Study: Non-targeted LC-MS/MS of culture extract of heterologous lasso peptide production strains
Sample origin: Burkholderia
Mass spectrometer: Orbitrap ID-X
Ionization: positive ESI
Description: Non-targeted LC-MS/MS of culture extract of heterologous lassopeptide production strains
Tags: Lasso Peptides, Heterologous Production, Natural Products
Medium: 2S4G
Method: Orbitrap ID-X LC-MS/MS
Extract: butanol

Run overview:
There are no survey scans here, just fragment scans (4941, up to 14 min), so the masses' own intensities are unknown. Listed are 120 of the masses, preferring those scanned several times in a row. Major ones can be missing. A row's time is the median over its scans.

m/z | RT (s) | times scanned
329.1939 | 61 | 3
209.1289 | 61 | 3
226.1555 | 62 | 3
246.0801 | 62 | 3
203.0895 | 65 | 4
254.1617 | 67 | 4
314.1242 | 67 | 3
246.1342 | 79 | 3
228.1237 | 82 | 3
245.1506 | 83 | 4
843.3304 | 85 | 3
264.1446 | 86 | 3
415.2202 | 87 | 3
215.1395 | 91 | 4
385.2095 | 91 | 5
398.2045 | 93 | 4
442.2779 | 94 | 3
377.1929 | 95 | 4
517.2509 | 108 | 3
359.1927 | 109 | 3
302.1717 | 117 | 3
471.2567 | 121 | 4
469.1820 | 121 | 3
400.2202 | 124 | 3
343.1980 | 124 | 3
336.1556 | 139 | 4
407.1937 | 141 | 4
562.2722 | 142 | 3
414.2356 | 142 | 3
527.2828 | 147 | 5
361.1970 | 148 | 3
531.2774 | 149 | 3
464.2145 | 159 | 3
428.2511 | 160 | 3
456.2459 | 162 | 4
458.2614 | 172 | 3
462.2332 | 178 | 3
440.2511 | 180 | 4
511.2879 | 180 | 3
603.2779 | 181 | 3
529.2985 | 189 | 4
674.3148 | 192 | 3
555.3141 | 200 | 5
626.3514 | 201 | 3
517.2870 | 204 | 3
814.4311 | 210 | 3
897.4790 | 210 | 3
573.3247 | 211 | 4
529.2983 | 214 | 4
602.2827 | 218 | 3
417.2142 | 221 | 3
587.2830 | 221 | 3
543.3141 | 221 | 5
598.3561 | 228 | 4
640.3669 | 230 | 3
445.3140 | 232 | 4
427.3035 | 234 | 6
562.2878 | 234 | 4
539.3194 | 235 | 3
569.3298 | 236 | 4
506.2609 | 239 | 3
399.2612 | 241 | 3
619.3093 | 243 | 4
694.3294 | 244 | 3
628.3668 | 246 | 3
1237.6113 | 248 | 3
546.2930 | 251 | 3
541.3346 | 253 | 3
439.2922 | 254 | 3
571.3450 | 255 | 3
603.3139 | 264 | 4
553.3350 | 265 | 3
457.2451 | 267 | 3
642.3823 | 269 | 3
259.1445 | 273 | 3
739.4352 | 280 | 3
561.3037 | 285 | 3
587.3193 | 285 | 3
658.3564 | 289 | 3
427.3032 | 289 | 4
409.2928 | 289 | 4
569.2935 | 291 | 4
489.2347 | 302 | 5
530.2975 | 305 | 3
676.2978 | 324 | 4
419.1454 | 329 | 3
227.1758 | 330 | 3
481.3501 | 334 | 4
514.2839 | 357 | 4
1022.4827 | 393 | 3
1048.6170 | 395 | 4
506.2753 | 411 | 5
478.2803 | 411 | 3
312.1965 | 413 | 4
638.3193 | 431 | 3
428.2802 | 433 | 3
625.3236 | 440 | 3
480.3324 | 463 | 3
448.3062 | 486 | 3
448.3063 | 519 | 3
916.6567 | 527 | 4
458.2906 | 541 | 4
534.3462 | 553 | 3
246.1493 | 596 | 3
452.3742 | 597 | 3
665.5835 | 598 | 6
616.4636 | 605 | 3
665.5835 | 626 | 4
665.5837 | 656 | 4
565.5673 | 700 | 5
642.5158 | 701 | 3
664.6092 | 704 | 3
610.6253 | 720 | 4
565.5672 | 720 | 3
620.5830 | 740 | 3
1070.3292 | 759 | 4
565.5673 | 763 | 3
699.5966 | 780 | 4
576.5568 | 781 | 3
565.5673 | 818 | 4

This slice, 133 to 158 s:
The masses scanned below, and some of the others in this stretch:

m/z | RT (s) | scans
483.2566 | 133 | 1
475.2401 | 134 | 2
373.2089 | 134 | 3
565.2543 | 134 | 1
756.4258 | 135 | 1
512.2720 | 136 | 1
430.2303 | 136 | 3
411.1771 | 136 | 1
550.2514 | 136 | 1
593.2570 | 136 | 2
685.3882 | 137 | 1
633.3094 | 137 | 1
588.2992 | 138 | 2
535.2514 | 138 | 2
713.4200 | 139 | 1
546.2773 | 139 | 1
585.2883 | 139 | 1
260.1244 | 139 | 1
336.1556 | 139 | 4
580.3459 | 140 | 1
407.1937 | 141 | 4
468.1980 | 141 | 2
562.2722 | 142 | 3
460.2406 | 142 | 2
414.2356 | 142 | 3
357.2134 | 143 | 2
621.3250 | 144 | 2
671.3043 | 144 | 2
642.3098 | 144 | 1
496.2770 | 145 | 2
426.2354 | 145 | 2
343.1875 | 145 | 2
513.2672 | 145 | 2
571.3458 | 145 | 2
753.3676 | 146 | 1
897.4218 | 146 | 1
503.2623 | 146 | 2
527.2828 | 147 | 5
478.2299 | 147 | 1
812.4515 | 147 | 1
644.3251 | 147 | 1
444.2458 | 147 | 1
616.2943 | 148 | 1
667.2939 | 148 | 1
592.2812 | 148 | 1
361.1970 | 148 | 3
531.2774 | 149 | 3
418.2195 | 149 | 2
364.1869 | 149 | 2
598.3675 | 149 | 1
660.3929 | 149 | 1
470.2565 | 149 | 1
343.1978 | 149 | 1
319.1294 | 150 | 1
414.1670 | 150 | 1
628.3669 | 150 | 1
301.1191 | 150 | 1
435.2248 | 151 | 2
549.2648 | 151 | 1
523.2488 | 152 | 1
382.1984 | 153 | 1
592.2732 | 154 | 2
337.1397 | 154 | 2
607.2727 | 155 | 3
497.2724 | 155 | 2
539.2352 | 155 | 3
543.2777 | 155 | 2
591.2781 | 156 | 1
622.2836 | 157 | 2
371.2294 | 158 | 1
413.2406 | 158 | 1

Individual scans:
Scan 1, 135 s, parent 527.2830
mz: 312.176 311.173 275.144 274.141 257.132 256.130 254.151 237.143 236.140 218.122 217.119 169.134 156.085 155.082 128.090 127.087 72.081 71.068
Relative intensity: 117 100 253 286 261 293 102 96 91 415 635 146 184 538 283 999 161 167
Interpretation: Ion C23H39N6O8+, likely [M+H]+ of C23H38N6O8; structure open. Likely class: Polypeptides.
Candidates for C23H38N6O8 [M+H]+, with the chance of each:
  CC(C)C(NC(=O)C1CCCN1C(=O)CN)C(=O)NCC(=O)N1CCCC1C(=O)NC(C(=O)O)C(C)O (in silico) 11%
  not listed 89%
Annotated peaks:
  m/z 72.081 C4H10N+
  m/z 127.087 C6H11N2O+
  m/z 155.082 C7H11N2O2+
  m/z 169.134 C9H17N2O+
  m/z 236.140 C12H18N3O2+
  m/z 254.151 C12H20N3O3+
  m/z 256.130 C11H18N3O4+
  m/z 311.173 C16H25NO5+•

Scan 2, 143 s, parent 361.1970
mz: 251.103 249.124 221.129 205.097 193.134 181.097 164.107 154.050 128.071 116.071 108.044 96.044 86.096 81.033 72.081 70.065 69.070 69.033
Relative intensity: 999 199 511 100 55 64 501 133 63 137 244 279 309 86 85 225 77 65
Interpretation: Ion C17H25N6O3+, likely [M+H]+ of C17H24N6O3; structure open. A better scan would help confirm this.
Candidates for C17H24N6O3 [M+H]+, with the chance of each:
  tryptophylarginine, NC(N)=NCCCC(NC(=O)C(N)Cc1c[nH]c2ccccc12)C(=O)O 40%
  N=C(N)NCCCC(N)C(=O)NC(Cc1c[nH]c2ccccc12)C(=O)O 7%
  not listed 53%
Annotated peaks:
  m/z 69.033 C4H5O+
  m/z 69.070 C5H9+
  m/z 70.065 C4H8N+
  m/z 72.081 C4H10N+
  m/z 81.033 C5H5O+
  m/z 86.096 C5H12N+
  m/z 96.044 C5H6NO+
  m/z 108.044 C6H6NO+
  m/z 116.071 C5H10NO2+
  m/z 128.071 C6H10NO2+
  m/z 154.050 C7H8NO3+
  m/z 164.107 C10H14NO+
  m/z 181.097 C9H13N2O2+
  m/z 193.134 C11H17N2O+
  m/z 205.097 C11H13N2O2+
  m/z 221.129 C12H17N2O2+
  m/z 249.124 C13H17N2O3+

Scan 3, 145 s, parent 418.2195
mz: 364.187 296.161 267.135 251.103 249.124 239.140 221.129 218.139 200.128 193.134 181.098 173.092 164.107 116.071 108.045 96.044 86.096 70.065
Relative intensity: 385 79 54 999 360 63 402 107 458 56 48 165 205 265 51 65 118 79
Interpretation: Mass differences fit 3 H2O to 364.187. By mass alone: 173.092 C7H13N2O3+, 164.107 C10H14NO+, 116.071 C5H10NO2+, 108.045 C6H6NO+, 96.044 C5H6NO+, 86.096 C5H12N+, 70.065 C4H8N+.

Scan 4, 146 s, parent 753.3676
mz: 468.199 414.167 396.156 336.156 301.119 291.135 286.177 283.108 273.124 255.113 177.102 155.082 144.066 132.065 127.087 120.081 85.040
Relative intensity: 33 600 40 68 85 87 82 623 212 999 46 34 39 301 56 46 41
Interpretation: Candidate ion formulas, none certain: C34H53N6O13+, score 0.13. By mass alone: 132.065 C5H10NO3+, 127.087 C6H11N2O+.

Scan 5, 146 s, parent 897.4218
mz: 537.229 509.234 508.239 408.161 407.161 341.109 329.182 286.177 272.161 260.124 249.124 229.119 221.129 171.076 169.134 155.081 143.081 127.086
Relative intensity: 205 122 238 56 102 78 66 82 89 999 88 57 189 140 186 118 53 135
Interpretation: By mass alone: 171.076 C7H11N2O3+, 169.134 C9H17N2O+, 155.081 C7H11N2O2+, 143.081 C6H11N2O2+, 127.086 C6H11N2O+.

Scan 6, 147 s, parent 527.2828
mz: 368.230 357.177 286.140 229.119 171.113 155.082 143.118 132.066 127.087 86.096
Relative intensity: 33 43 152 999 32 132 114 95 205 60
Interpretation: Tentatively CC(C)CC(NC(=O)CN)C(=O)NC(C)C(=O)NCC(=O)N1CCCC1C(=O)N1C(O)CCC1C(=O)O or a related isomer (C23H38N6O8, [M+H]+). Likely class: Polypeptides.
Candidates for C23H38N6O8 [M+H]+, with the chance of each:
  CC(C)CC(NC(=O)CN)C(=O)NC(C)C(=O)NCC(=O)N1CCCC1C(=O)N1C(O)CCC1C(=O)O 9%
  CC(C)CC(NC(=O)CN)C(=O)NC(C)C(=O)NCC(=O)N1CCCC1C(=O)N1CC(O)CC1C(=O)O (in silico) 5%
  not listed 86%
Annotated peaks:
  m/z 86.096 C5H12N+
  m/z 127.087 C6H11N2O+
  m/z 132.066 C5H10NO3+
  m/z 143.118 C7H15N2O+
  m/z 155.082 C7H11N2O2+
  m/z 229.119 C10H17N2O4+
  m/z 286.140 C12H20N3O5+
  m/z 357.177 C15H25N4O6+

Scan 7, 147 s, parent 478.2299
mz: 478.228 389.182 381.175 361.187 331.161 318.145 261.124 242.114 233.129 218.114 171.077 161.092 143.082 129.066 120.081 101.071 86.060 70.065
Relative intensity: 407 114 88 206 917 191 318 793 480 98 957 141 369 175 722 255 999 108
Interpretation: Ion C22H32N5O7+, likely [M+H]+ of C22H31N5O7; structure open.
Annotated peaks:
  m/z 70.065 C4H8N+
  m/z 86.060 C4H8NO+
  m/z 101.071 C4H9N2O+
  m/z 120.081 C8H10N+
  m/z 129.066 C5H9N2O2+
  m/z 143.082 C6H11N2O2+
  m/z 161.092 C6H13N2O3+
  m/z 171.077 C7H11N2O3+
  m/z 218.114 C8H16N3O4+
  m/z 233.129 C13H17N2O2+
  m/z 242.114 C10H16N3O4+
  m/z 261.124 C14H17N2O3+
  m/z 318.145 C16H20N3O4+
  m/z 331.161 C13H23N4O6+
  m/z 361.187 C18H25N4O4+
  m/z 389.182 C19H25N4O5+
  m/z 478.228 C22H32N5O7+ precursor

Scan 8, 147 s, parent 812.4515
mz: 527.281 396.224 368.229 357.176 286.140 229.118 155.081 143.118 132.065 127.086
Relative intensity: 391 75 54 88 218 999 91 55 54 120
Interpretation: By mass alone: 155.081 C7H11N2O2+, 143.118 C7H15N2O+, 132.065 C5H10NO3+, 127.086 C6H11N2O+.

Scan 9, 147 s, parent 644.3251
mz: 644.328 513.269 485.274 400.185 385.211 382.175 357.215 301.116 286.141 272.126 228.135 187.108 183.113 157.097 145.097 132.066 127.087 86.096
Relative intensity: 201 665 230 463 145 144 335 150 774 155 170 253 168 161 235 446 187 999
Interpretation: Best ion formula, uncertain: C27H46N7O11+. Another ion of the same compound would help confirm this.
Annotated peaks:
  m/z 86.096 C5H12N+
  m/z 127.087 C6H11N2O+
  m/z 132.066 C5H10NO3+
  m/z 145.097 C6H13N2O2+
  m/z 157.097 C7H13N2O2+
  m/z 183.113 C9H15N2O2+
  m/z 187.108 C8H15N2O3+
  m/z 228.135 C10H18N3O3+
  m/z 272.126 C12H14N7O+
  m/z 286.141 C13H16N7O+
  m/z 382.175 C18H26N2O7+•
  m/z 400.185 C18H28N2O8+•
  m/z 644.328 C27H46N7O11+ precursor

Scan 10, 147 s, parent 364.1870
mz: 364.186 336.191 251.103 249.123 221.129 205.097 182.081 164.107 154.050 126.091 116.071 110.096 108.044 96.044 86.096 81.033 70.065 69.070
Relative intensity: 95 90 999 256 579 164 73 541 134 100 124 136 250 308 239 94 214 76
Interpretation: Ion C18H26N3O5+, likely [M+H]+ of C18H25N3O5; structure open. Likely class: Carboxylic acids and derivatives.
Annotated peaks:
  m/z 69.070 C5H9+
  m/z 70.065 C4H8N+
  m/z 81.033 C5H5O+
  m/z 86.096 C5H12N+
  m/z 96.044 C5H6NO+
  m/z 108.044 C6H6NO+
  m/z 110.096 C7H12N+
  m/z 116.071 C5H10NO2+
  m/z 126.091 C7H12NO+
  m/z 154.050 C7H8NO3+
  m/z 164.107 C10H14NO+
  m/z 182.081 C9H12NO3+
  m/z 205.097 C11H13N2O2+
  m/z 221.129 C12H17N2O2+
  m/z 249.123 C13H17N2O3+
  m/z 251.103 C12H15N2O4+
  m/z 336.191 C17H26N3O4+
  m/z 364.186 C18H26N3O5+ precursor

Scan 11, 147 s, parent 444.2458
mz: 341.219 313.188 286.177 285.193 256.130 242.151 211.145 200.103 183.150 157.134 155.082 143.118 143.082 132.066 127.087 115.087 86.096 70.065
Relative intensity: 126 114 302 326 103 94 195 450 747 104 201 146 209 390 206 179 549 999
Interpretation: Ion C19H34N5O7+, likely [M+H]+ of C19H33N5O7; structure open. Likely class: Polypeptides.
Annotated peaks:
  m/z 70.065 C4H8N+
  m/z 86.096 C5H12N+
  m/z 115.087 C5H11N2O+
  m/z 127.087 C6H11N2O+
  m/z 132.066 C5H10NO3+
  m/z 143.082 C6H11N2O2+
  m/z 143.118 C7H15N2O+
  m/z 155.082 C7H11N2O2+
  m/z 157.134 C8H17N2O+
  m/z 183.150 C10H19N2O+
  m/z 200.103 C8H14N3O3+
  m/z 211.145 C11H19N2O2+
  m/z 242.151 C11H20N3O3+
  m/z 256.130 C11H18N3O4+
  m/z 285.193 C13H25N4O3+
  m/z 286.177 C13H24N3O4+
  m/z 313.188 C14H25N4O4+
  m/z 341.219 C16H29N4O4+

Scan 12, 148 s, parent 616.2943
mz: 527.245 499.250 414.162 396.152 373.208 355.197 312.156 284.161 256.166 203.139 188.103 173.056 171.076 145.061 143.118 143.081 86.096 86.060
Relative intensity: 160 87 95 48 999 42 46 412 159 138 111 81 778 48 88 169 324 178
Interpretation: Ion C25H42N7O11+, likely [M+H]+ of C25H41N7O11; structure open.
Annotated peaks:
  m/z 86.060 C4H8NO+
  m/z 86.096 C5H12N+
  m/z 143.081 C6H11N2O2+
  m/z 143.118 C7H15N2O+
  m/z 145.061 C5H9N2O3+
  m/z 171.076 C7H11N2O3+
  m/z 173.056 C6H9N2O4+
  m/z 188.103 C7H14N3O3+
  m/z 203.139 C9H19N2O3+
  m/z 256.166 C12H22N3O3+
  m/z 414.162 C16H24N5O8+
  m/z 499.250 C21H35N6O8+
  m/z 527.245 C22H35N6O9+

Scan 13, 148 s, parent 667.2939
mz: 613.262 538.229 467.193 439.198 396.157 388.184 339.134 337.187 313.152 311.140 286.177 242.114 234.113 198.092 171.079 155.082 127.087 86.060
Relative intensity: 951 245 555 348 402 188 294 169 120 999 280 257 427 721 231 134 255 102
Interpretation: Mass differences fit 3 H2O to 613.262. By mass alone: 155.082 C7H11N2O2+, 127.087 C6H11N2O+, 86.060 C4H8NO+.

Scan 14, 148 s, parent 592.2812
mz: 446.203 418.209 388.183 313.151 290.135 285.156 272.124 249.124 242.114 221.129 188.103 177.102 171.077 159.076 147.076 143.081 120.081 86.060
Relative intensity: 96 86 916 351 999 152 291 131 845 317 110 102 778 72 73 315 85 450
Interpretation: Candidate ion formulas, none certain: C22H43N5NaO12+, score 0.23. By mass alone: 171.077 C7H11N2O3+, 159.076 C6H11N2O3+, 147.076 C5H11N2O3+, 143.081 C6H11N2O2+, 120.081 C8H10N+, 86.060 C4H8NO+.

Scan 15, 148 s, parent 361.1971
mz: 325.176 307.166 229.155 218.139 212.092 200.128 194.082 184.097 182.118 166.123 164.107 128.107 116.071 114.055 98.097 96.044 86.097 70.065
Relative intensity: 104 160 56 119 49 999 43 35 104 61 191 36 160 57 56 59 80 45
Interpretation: Ion C16H29N2O7+, likely [M+H]+ of C16H28N2O7; structure open. Likely class: Carboxylic acids and derivatives.
Annotated peaks:
  m/z 70.065 C4H8N+
  m/z 86.097 C5H12N+
  m/z 96.044 C5H6NO+
  m/z 98.097 C6H12N+
  m/z 114.055 C5H8NO2+
  m/z 116.071 C5H10NO2+
  m/z 164.107 C10H14NO+
  m/z 166.123 C10H16NO+
  m/z 182.118 C10H16NO2+
  m/z 194.082 C10H12NO3+
  m/z 200.128 C10H18NO3+
  m/z 212.092 C10H14NO4+
  m/z 218.139 C10H20NO4+
  m/z 229.155 C11H21N2O3+
  m/z 307.166 C16H23N2O4+
  m/z 325.176 C16H25N2O5+

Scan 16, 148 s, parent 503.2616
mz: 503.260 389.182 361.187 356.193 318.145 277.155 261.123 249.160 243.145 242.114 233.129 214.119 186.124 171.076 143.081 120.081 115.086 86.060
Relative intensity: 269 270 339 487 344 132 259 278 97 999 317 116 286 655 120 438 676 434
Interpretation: Ion C24H35N6O6+, likely [M+H]+ of C24H34N6O6; structure open.
Annotated peaks:
  m/z 86.060 C4H8NO+
  m/z 115.086 C5H11N2O+
  m/z 120.081 C8H10N+
  m/z 143.081 C6H11N2O2+
  m/z 171.076 C7H11N2O3+
  m/z 186.124 C8H16N3O2+
  m/z 214.119 C9H16N3O3+
  m/z 233.129 C13H17N2O2+
  m/z 242.114 C10H16N3O4+
  m/z 243.145 C10H19N4O3+
  m/z 249.160 C14H21N2O2+
  m/z 261.123 C14H17N2O3+
  m/z 277.155 C15H21N2O3+
  m/z 318.145 C16H20N3O4+
  m/z 356.193 C15H26N5O5+
  m/z 361.187 C18H25N4O4+
  m/z 389.182 C19H25N4O5+
  m/z 503.260 C24H35N6O6+ precursor

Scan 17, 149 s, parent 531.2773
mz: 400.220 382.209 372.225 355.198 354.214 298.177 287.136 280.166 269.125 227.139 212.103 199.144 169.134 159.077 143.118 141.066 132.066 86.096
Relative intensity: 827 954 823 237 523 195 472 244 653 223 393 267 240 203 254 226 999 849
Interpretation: Ion C22H39N6O9+, likely [M+H]+ of C22H38N6O9; structure open. Likely class: Carboxylic acids and derivatives. A better scan would help confirm this.
Annotated peaks:
  m/z 86.096 C5H12N+
  m/z 132.066 C5H10NO3+
  m/z 141.066 C6H9N2O2+
  m/z 143.118 C7H15N2O+
  m/z 159.077 C6H11N2O3+
  m/z 169.134 C9H17N2O+
  m/z 199.144 C10H19N2O2+
  m/z 212.103 C9H14N3O3+
  m/z 227.139 C11H19N2O3+
  m/z 269.125 C11H17N4O4+
  m/z 280.166 C14H22N3O3+
  m/z 287.136 C11H19N4O5+
  m/z 298.177 C14H24N3O4+
  m/z 372.225 C16H30N5O5+
  m/z 382.209 C17H28N5O5+
  m/z 400.220 C17H30N5O6+

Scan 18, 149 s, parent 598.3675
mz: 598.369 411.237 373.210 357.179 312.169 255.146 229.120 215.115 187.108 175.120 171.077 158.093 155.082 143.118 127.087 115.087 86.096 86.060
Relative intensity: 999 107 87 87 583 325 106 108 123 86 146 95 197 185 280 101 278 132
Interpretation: By mass alone: 171.077 C7H11N2O3+, 155.082 C7H11N2O2+, 143.118 C7H15N2O+, 127.087 C6H11N2O+, 115.087 C5H11N2O+, 86.096 C5H12N+, 86.060 C4H8NO+.

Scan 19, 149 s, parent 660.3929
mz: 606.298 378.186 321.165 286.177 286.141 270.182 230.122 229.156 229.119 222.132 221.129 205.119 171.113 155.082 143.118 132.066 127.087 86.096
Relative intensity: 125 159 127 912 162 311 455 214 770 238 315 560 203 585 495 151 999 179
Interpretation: By mass alone: 171.113 C8H15N2O2+, 155.082 C7H11N2O2+, 143.118 C7H15N2O+, 132.066 C5H10NO3+, 127.087 C6H11N2O+, 86.096 C5H12N+.

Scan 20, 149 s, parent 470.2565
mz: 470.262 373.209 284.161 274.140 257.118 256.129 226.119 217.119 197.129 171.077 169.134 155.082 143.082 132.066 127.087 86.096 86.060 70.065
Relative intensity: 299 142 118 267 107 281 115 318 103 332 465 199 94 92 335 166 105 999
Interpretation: By mass alone: 171.077 C7H11N2O3+, 169.134 C9H17N2O+, 155.082 C7H11N2O2+, 143.082 C6H11N2O2+, 132.066 C5H10NO3+, 127.087 C6H11N2O+, 86.096 C5H12N+, 86.060 C4H8NO+, 70.065 C4H8N+.

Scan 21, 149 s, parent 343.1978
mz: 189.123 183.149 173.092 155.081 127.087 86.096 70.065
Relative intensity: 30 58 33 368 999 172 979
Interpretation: Ion C15H27N4O5+, likely [M+H]+ of C15H26N4O5; structure open. Likely class: Polypeptides.
Annotated peaks:
  m/z 70.065 C4H8N+
  m/z 86.096 C5H12N+
  m/z 127.087 C6H11N2O+
  m/z 155.081 C7H11N2O2+
  m/z 183.149 C10H19N2O+

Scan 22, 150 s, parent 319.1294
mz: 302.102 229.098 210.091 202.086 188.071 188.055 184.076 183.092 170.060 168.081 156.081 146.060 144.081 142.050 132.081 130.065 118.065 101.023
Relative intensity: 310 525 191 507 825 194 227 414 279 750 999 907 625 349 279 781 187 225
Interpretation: Ion formula C16H19N2O5+; adduct and structure open.
Annotated peaks:
  m/z 101.023 C4H5O3+
  m/z 118.065 C8H8N+
  m/z 130.065 C9H8N+
  m/z 132.081 C9H10N+
  m/z 142.050 C6H8NO3+
  m/z 144.081 C10H10N+
  m/z 146.060 C9H8NO+
  m/z 156.081 C11H10N+
  m/z 168.081 C12H10N+
  m/z 170.060 C11H8NO+
  m/z 183.092 C12H11N2+
  m/z 184.076 C12H10NO+
  m/z 188.055 C7H10NO5+
  m/z 188.071 C11H10NO2+
  m/z 202.086 C12H12NO2+
  m/z 210.091 C14H12NO+
  m/z 229.098 C13H13N2O2+
  m/z 302.102 C16H16NO5+

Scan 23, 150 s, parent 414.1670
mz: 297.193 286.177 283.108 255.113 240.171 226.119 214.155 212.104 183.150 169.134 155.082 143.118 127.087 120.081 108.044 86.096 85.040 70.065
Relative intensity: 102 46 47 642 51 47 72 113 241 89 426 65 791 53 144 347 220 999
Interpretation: Candidate ion formulas, none certain: C21H24N3O6+, score 0.38. By mass alone: 169.134 C9H17N2O+, 155.082 C7H11N2O2+, 143.118 C7H15N2O+, 127.087 C6H11N2O+, 120.081 C8H10N+, 108.044 C6H6NO+, 86.096 C5H12N+, 85.040 C3H5N2O+, 70.065 C4H8N+.

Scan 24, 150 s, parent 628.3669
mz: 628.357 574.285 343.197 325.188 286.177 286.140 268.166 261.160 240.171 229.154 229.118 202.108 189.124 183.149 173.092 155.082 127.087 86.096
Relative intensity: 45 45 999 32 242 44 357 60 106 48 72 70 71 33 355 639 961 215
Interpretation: By mass alone: 173.092 C7H13N2O3+, 155.082 C7H11N2O2+, 127.087 C6H11N2O+, 86.096 C5H12N+.

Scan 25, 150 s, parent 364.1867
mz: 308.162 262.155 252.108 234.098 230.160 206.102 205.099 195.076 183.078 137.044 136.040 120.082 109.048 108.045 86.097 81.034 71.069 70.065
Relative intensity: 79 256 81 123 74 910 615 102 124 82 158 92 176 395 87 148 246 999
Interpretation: Ion C18H26N3O5+, likely [M+H]+ of C18H25N3O5; structure open.
Annotated peaks:
  m/z 70.065 C4H8N+
  m/z 81.034 C5H5O+
  m/z 86.097 C5H12N+
  m/z 108.045 C6H6NO+
  m/z 120.082 C8H10N+
  m/z 136.040 C7H6NO2+
  m/z 137.044 C4H9O5+
  m/z 195.076 C9H11N2O3+
  m/z 206.102 C8H16NO5+
  m/z 262.155 C14H20N3O2+

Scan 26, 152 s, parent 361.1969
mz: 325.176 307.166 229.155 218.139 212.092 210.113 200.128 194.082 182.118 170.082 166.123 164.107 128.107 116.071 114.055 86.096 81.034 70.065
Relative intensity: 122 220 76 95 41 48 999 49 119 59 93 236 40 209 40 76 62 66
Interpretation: Ion C16H29N2O7+, likely [M+H]+ of C16H28N2O7; structure open. Likely class: Carboxylic acids and derivatives.
Annotated peaks:
  m/z 70.065 C4H8N+
  m/z 81.034 C5H5O+
  m/z 86.096 C5H12N+
  m/z 116.071 C5H10NO2+
  m/z 164.107 C10H14NO+
  m/z 166.123 C10H16NO+
  m/z 170.082 C8H12NO3+
  m/z 182.118 C10H16NO2+
  m/z 194.082 C10H12NO3+
  m/z 200.128 C10H18NO3+
  m/z 210.113 C11H16NO3+
  m/z 212.092 C10H14NO4+
  m/z 218.139 C10H20NO4+
  m/z 229.155 C11H21N2O3+
  m/z 307.166 C16H23N2O4+
  m/z 325.176 C16H25N2O5+

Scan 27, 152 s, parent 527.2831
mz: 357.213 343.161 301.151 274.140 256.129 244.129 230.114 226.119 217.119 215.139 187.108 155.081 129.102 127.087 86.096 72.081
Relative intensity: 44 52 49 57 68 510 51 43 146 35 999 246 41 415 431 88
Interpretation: Best ion formula, uncertain: C23H39N6O8+.
Annotated peaks:
  m/z 72.081 C4H10N+
  m/z 86.096 C5H12N+
  m/z 127.087 C6H11N2O+
  m/z 129.102 C6H13N2O+
  m/z 155.081 C7H11N2O2+
  m/z 187.108 C8H15N2O3+
  m/z 217.119 C9H17N2O4+
  m/z 226.119 C10H16N3O3+
  m/z 230.114 C9H16N3O4+
  m/z 244.129 C10H18N3O4+
  m/z 256.129 C11H18N3O4+
  m/z 274.140 C11H20N3O5+
  m/z 301.151 C12H21N4O5+
  m/z 343.161 C14H23N4O6+
  m/z 357.213 C16H29N4O5+

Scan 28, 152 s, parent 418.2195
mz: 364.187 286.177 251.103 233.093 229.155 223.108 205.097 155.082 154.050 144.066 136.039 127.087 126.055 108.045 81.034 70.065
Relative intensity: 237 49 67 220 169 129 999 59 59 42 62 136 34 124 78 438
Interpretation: Best ion formula, uncertain: C19H28N7O4+. Another ion of the same compound would help confirm this.
Annotated peaks:
  m/z 70.065 C4H8N+
  m/z 81.034 C5H5O+
  m/z 108.045 C6H6NO+
  m/z 127.087 C6H11N2O+
  m/z 136.039 C7H6NO2+
  m/z 144.066 C6H10NO3+
  m/z 154.050 C7H8NO3+
  m/z 155.082 C7H11N2O2+
  m/z 205.097 C11H13N2O2+
  m/z 223.108 C11H15N2O3+
  m/z 229.155 C11H21N2O3+
  m/z 233.093 C12H13N2O3+
  m/z 251.103 C12H15N2O4+
  m/z 364.187 C19H22N7O+

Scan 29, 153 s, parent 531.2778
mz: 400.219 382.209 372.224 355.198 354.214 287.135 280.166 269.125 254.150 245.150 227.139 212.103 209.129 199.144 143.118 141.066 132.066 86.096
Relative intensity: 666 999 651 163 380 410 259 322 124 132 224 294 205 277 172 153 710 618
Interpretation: Ion formula C22H39N6O9+; adduct and structure open. Another ion of the same compound would help confirm this.
Annotated peaks:
  m/z 86.096 C5H12N+
  m/z 132.066 C5H10NO3+
  m/z 141.066 C6H9N2O2+
  m/z 143.118 C7H15N2O+
  m/z 199.144 C10H19N2O2+
  m/z 209.129 C11H17N2O2+
  m/z 212.103 C9H14N3O3+
  m/z 227.139 C11H19N2O3+
  m/z 245.150 C11H21N2O4+
  m/z 254.150 C12H20N3O3+
  m/z 269.125 C11H17N4O4+
  m/z 280.166 C14H22N3O3+
  m/z 287.135 C11H19N4O5+
  m/z 400.219 C17H30N5O6+

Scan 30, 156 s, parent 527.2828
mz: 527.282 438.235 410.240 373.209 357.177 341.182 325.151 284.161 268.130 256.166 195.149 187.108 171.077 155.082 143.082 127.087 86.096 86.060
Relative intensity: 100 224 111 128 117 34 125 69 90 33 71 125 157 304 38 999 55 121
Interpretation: Ion C23H39N6O8+, likely [M+H]+ of C23H38N6O8; structure open.
Annotated peaks:
  m/z 86.060 C4H8NO+
  m/z 86.096 C5H12N+
  m/z 127.087 C6H11N2O+
  m/z 155.082 C7H11N2O2+
  m/z 171.077 C7H11N2O3+
  m/z 187.108 C8H15N2O3+
  m/z 195.149 C11H19N2O+
  m/z 268.130 C12H18N3O4+
  m/z 284.161 C13H22N3O4+
  m/z 325.151 C14H21N4O5+
  m/z 357.177 C15H25N4O6+
  m/z 373.209 C16H29N4O6+
  m/z 410.240 C19H32N5O5+
  m/z 438.235 C20H32N5O6+
  m/z 527.282 C23H39N6O8+ precursor

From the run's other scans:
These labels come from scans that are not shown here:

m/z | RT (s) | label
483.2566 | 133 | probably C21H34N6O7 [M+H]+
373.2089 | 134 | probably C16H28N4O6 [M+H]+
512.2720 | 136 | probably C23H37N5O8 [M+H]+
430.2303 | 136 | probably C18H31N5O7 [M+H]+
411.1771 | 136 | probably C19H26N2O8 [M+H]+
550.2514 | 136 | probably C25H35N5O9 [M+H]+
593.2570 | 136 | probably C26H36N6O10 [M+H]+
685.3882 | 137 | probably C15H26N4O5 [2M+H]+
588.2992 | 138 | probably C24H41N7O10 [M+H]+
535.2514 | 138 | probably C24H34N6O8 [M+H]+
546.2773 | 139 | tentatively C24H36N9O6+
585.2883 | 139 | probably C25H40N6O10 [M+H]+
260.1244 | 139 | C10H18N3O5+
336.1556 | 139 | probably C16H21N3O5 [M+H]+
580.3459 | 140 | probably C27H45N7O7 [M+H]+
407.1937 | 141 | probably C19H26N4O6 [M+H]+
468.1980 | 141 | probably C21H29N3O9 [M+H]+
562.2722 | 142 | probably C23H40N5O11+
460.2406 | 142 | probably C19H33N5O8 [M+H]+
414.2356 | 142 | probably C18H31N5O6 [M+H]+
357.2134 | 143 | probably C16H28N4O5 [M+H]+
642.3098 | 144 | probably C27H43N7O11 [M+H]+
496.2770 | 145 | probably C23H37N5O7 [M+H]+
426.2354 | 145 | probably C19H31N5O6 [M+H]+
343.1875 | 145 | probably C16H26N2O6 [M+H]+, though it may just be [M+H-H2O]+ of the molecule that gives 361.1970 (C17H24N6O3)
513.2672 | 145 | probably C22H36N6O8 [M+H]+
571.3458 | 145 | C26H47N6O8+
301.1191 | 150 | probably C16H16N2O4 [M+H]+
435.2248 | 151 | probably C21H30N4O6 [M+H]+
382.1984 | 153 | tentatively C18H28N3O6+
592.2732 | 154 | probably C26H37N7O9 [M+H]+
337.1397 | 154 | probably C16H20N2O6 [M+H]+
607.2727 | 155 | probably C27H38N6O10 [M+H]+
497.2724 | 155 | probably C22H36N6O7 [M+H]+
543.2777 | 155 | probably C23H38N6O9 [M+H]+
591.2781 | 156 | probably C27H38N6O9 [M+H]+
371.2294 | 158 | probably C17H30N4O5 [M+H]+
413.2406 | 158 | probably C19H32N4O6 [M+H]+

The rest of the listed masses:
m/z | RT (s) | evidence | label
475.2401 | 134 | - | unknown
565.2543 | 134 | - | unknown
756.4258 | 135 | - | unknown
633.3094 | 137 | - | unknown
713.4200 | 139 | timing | probably [2M+H]+ of the molecule that gives 357.2134 (C16H28N4O5)
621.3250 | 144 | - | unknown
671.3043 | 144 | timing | probably [2M+H]+ of the molecule that gives 336.1556 (C16H21N3O5)
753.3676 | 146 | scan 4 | unknown
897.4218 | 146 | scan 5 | unknown
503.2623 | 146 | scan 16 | probably C24H34N6O6 [M+H]+
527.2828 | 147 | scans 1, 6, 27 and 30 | tentatively CC(C)CC(NC(=O)CN)C(=O)NC(C)C(=O)NCC(=O)N1CCCC1C(=O)N1C(O)CCC1C(=O)O or an isomer, C23H38N6O8 [M+H]+
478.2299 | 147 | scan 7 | probably C22H31N5O7 [M+H]+
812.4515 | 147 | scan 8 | unknown
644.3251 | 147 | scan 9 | tentatively C27H46N7O11+
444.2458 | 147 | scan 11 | probably C19H33N5O7 [M+H]+
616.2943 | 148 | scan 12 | probably C25H41N7O11 [M+H]+
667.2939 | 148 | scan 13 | unknown
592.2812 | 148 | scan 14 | unknown
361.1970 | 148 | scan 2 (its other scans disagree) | probably C17H24N6O3 [M+H]+
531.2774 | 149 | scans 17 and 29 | probably C22H38N6O9 [M+H]+
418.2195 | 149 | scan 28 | tentatively C19H28N7O4+
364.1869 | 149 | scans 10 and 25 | probably C18H25N3O5 [M+H]+
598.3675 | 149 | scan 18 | unknown
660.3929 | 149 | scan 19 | unknown
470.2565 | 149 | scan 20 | unknown
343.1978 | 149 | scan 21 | probably C15H26N4O5 [M+H]+
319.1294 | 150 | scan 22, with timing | probably [M+H-H2O]+ of the molecule that gives 337.1397 (C16H20N2O6)
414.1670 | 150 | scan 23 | unknown
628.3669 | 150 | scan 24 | unknown
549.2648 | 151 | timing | probably [M+Na]+ of the molecule that gives 527.2828 (C23H38N6O8)
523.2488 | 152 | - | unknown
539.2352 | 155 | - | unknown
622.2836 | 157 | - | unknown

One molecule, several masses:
- At 139 s, 2 masses probably come from one molecule, C16H21N3O5: 336.1556 [M+H]+ and 671.3043 [2M+H]+.
- At 143 s, 2 masses probably come from one molecule, C16H28N4O5: 357.2134 [M+H]+ and 713.4200 [2M+H]+.
- At 147 s, 2 masses probably come from one molecule, tentatively CC(C)CC(NC(=O)CN)C(=O)NC(C)C(=O)NCC(=O)N1CCCC1C(=O)N1C(O)CCC1C(=O)O or an isomer (C23H38N6O8): 527.2828 [M+H]+ and 549.2648 [M+Na]+.
- At 154 s, 2 masses probably come from one molecule, C16H20N2O6: 337.1397 [M+H]+ and 319.1294 [M+H-H2O]+.